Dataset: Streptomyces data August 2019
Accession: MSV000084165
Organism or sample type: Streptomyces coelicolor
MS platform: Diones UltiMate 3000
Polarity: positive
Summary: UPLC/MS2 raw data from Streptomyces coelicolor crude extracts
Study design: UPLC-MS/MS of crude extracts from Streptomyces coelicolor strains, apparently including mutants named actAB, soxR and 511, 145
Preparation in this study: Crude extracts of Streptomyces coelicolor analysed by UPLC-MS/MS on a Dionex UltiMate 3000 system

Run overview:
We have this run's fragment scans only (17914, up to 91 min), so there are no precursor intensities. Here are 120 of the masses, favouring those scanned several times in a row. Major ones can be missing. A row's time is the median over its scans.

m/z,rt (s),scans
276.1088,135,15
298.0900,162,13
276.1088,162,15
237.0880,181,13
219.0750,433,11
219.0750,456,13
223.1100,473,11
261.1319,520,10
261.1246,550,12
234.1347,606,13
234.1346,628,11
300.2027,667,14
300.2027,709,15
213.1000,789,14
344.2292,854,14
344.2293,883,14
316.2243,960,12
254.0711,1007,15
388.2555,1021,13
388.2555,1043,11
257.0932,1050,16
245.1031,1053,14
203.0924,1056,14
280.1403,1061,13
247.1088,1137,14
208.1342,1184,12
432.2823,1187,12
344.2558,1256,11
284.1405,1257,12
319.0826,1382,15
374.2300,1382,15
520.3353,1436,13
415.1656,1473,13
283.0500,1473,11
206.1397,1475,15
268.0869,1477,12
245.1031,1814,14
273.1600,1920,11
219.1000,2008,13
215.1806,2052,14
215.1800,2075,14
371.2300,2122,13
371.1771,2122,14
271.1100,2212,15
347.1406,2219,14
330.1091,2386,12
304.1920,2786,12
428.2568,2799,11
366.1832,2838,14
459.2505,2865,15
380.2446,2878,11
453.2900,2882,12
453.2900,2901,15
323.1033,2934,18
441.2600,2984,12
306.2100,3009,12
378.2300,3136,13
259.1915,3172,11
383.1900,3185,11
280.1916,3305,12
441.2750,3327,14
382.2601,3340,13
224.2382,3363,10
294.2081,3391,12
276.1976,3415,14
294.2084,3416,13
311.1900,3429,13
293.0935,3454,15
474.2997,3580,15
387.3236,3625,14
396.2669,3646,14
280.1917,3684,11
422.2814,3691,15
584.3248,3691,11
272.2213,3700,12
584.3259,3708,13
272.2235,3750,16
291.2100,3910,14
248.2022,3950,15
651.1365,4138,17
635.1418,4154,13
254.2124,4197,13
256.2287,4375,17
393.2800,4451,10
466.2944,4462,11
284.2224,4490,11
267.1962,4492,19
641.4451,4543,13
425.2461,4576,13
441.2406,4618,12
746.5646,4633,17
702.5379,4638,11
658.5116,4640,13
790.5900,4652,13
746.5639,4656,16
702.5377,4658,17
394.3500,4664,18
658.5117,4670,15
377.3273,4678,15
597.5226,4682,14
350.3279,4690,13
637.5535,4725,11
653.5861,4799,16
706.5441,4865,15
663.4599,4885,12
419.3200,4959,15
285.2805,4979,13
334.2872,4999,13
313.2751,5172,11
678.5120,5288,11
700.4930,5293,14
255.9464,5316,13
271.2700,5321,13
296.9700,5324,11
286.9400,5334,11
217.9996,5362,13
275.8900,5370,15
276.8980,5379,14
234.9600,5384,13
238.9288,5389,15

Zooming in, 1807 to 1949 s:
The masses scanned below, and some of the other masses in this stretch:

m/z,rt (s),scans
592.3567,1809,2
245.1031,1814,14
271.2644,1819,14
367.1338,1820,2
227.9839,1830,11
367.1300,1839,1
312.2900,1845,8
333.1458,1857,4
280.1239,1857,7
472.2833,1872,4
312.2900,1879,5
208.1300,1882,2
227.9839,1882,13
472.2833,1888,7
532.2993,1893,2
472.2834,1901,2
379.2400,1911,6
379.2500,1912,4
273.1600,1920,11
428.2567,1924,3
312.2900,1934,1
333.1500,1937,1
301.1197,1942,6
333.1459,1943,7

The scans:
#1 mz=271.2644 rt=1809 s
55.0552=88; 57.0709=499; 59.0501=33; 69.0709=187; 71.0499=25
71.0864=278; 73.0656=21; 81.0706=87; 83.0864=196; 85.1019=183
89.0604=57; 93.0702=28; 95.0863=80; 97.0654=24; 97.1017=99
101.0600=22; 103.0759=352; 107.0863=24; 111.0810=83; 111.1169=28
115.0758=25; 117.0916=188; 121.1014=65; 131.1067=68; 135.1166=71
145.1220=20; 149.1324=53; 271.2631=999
By mass alone: 117.0916 C6H13O2+, 103.0759 C5H11O2+, 97.1017 C7H13+, 89.0604 C4H9O2+, 85.1019 C6H13+, 83.0864 C6H11+, 71.0864 C5H11+, 71.0499 C4H7O+.

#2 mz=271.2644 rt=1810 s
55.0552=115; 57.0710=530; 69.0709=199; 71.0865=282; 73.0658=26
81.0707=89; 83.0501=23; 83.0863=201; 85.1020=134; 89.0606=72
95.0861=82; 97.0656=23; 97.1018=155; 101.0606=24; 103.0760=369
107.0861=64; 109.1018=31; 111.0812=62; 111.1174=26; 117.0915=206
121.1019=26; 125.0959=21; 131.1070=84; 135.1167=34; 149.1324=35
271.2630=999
By mass alone: 131.1070 C7H15O2+, 117.0915 C6H13O2+, 103.0760 C5H11O2+, 97.1018 C7H13+, 89.0606 C4H9O2+, 85.1020 C6H13+, 83.0863 C6H11+, 71.0865 C5H11+.

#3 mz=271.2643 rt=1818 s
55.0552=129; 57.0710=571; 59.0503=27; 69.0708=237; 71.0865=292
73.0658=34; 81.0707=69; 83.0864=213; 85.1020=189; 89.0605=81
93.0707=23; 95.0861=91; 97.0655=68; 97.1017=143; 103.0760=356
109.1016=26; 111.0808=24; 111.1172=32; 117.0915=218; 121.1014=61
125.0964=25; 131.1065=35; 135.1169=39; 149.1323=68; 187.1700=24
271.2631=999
By mass alone: 117.0915 C6H13O2+, 111.1172 C8H15+, 103.0760 C5H11O2+, 97.1017 C7H13+, 89.0605 C4H9O2+, 85.1020 C6H13+, 83.0864 C6H11+, 71.0865 C5H11+.

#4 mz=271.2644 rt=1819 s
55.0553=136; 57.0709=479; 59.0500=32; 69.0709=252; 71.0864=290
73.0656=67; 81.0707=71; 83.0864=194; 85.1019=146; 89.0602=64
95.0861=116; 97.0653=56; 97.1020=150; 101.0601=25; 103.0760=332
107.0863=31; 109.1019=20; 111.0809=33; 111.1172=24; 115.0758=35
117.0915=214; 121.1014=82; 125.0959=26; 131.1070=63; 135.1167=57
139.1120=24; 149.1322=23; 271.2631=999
By mass alone: 131.1070 C7H15O2+, 117.0915 C6H13O2+, 115.0758 C6H11O2+, 103.0760 C5H11O2+, 101.0601 C5H9O2+, 97.1020 C7H13+, 89.0602 C4H9O2+, 85.1019 C6H13+, 83.0864 C6H11+, 73.0656 C4H9O+, 71.0864 C5H11+.

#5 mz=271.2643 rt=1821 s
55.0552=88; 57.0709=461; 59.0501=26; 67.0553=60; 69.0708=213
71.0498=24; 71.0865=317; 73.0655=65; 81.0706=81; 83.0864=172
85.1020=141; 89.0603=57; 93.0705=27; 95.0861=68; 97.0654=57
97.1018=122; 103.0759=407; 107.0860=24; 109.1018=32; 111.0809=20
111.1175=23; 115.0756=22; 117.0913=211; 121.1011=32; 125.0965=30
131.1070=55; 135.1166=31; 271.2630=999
By mass alone: 131.1070 C7H15O2+, 117.0913 C6H13O2+, 103.0759 C5H11O2+, 97.1018 C7H13+, 89.0603 C4H9O2+, 85.1020 C6H13+, 83.0864 C6H11+, 73.0655 C4H9O+, 71.0865 C5H11+, 71.0498 C4H7O+.

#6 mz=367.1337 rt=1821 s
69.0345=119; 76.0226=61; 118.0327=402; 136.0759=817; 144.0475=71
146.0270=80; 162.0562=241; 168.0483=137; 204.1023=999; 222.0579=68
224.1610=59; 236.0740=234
Likely formula C17H22N2O5S ([M+H]+, ion C17H23N2O5S+). Class: Carboxylic acids and derivatives.
Peaks:
  204.1023: C12H14NO2+
  168.0483: C8H10NOS+
  162.0562: C9H8NO2+
  146.0270: C5H8NO2S+
  136.0759: C8H10NO+
  118.0327: C4H8NOS+
  76.0226: C2H6NS+
  69.0345: C4H5O+

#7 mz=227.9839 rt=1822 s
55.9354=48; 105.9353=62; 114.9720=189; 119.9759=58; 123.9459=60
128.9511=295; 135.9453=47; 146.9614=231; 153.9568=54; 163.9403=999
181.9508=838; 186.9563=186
Reads as inorganic or metal-containing ion.

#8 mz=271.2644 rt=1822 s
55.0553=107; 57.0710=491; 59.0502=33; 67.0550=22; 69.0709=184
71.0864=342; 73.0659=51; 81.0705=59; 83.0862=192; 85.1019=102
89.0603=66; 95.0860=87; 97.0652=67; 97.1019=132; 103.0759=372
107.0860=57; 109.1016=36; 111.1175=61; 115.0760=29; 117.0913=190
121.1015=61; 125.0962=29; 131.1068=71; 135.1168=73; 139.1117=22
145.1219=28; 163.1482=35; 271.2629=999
By mass alone: 117.0913 C6H13O2+, 115.0760 C6H11O2+, 111.1175 C8H15+, 103.0759 C5H11O2+, 97.1019 C7H13+, 89.0603 C4H9O2+, 85.1019 C6H13+, 83.0862 C6H11+, 71.0864 C5H11+.

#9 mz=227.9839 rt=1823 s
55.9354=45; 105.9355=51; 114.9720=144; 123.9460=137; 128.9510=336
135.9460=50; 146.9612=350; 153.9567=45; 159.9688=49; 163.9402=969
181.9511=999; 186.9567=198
Reads as inorganic or metal-containing ion.

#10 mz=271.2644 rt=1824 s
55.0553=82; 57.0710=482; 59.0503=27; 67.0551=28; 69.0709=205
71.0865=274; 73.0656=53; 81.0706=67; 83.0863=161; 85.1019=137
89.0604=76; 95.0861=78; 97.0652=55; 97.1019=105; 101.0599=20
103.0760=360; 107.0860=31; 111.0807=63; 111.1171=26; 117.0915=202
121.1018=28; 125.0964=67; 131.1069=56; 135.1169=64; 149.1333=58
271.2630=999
By mass alone: 117.0915 C6H13O2+, 111.1171 C8H15+, 103.0760 C5H11O2+, 97.1019 C7H13+, 89.0604 C4H9O2+, 85.1019 C6H13+, 83.0863 C6H11+, 73.0656 C4H9O+, 71.0865 C5H11+, 67.0551 C5H7+. Possible markers: 89.0604 (polyethylene glycol unit).

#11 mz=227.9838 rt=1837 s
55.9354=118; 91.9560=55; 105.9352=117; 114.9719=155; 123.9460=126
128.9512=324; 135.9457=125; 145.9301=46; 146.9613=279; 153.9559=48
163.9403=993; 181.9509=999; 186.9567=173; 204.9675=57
Reads as inorganic or metal-containing ion.

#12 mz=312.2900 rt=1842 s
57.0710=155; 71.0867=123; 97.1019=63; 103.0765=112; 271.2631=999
Tentative composition C19H38NO2+.

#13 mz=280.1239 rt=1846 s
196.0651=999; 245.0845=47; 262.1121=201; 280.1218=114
Tentative composition C12H18N5OS+. This scan alone may not settle the call.

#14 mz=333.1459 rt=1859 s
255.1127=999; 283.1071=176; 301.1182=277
Ion formula C17H21N2O5+; adduct and structure open. This scan alone may not settle the call.

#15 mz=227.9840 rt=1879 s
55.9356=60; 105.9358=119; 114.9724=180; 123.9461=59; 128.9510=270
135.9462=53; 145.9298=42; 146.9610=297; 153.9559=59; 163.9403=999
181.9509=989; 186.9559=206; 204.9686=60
Reads as inorganic or metal-containing ion.

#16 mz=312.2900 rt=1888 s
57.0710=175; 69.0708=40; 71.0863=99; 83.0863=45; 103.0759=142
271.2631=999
By mass alone: 103.0759 C5H11O2+, 71.0863 C5H11+.

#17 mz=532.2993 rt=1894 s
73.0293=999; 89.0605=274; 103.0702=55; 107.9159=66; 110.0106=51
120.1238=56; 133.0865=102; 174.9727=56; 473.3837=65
Likely formula C22H42O13 ([M+NH4]+, ion C22H46NO13+). Class: Carboxylic acids and derivatives.
Peaks:
  133.0865: C6H13O3+
  89.0605: C4H9O2+
  73.0293: C3H5O2+
Possible structures for C22H42O13 [M+NH4]+ (probability):
  O=C(O)CCOCCOCCOCCOCCOCCOCCOCCOCCOCCC(=O)O, p=18%
  O=COCCOCCOCCOCCOCCOCCOCCOCCOCCOCCOC=O (in silico), p=9%
  O=CC(=O)OCCOCCOCCOCCOCCOCCOCCOCCOCCOCCO (in silico), p=3%
  not listed, p=70%

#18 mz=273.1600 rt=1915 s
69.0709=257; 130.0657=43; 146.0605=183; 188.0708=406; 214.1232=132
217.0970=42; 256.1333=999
Tentative composition C16H21N2O2+. This scan alone may not settle the call.

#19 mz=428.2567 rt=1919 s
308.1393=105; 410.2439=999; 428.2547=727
Tentative composition C24H34N3O4+. This spectrum alone may not be enough to confirm it.

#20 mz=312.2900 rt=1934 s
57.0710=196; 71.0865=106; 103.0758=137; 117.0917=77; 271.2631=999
By mass alone: 117.0917 C6H13O2+, 103.0758 C5H11O2+.

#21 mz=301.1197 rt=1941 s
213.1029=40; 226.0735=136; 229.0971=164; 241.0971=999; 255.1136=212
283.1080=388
Tentative composition C16H17N2O4+. This spectrum alone may not be enough to confirm it.

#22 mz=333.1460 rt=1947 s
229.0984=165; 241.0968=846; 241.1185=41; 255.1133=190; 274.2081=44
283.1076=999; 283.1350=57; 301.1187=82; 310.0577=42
Tentative composition C17H21N2O5+. This spectrum alone may not be enough to confirm it.
Peaks:
  255.1133: C15H15N2O2+ (C2H6O3 lost)
  241.0968: C11H15NO5+•
  229.0984: C13H13N2O2+

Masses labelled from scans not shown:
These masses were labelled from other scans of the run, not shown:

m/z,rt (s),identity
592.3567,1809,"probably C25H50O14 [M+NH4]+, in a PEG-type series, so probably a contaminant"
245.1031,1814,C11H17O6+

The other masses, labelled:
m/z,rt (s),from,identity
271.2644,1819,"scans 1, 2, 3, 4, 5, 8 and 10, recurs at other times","unassigned (perhaps background, or a peak's tail)"
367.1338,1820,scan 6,probably C17H22N2O5S [M+H]+
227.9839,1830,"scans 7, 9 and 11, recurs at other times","probably an inorganic or metal-containing ion (perhaps background, or a peak's tail)"
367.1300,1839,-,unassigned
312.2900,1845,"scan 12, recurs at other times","tentatively C19H38NO2+ (perhaps background, or a peak's tail)"
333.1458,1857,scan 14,probably C17H21N2O5+
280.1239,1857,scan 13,tentatively C12H18N5OS+
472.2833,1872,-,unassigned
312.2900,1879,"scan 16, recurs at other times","unassigned (perhaps background, or a peak's tail)"
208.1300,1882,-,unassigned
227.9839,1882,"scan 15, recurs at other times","probably an inorganic or metal-containing ion (perhaps background, or a peak's tail)"
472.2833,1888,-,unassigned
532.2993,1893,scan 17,probably C22H42O13 [M+NH4]+
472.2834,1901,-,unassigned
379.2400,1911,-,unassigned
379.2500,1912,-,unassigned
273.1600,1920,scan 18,tentatively C16H21N2O2+
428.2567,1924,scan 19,tentatively C24H34N3O4+
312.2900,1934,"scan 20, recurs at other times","unassigned (perhaps background, or a peak's tail)"
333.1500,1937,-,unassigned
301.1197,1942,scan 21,tentatively C16H17N2O4+
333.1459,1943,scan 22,tentatively C17H21N2O5+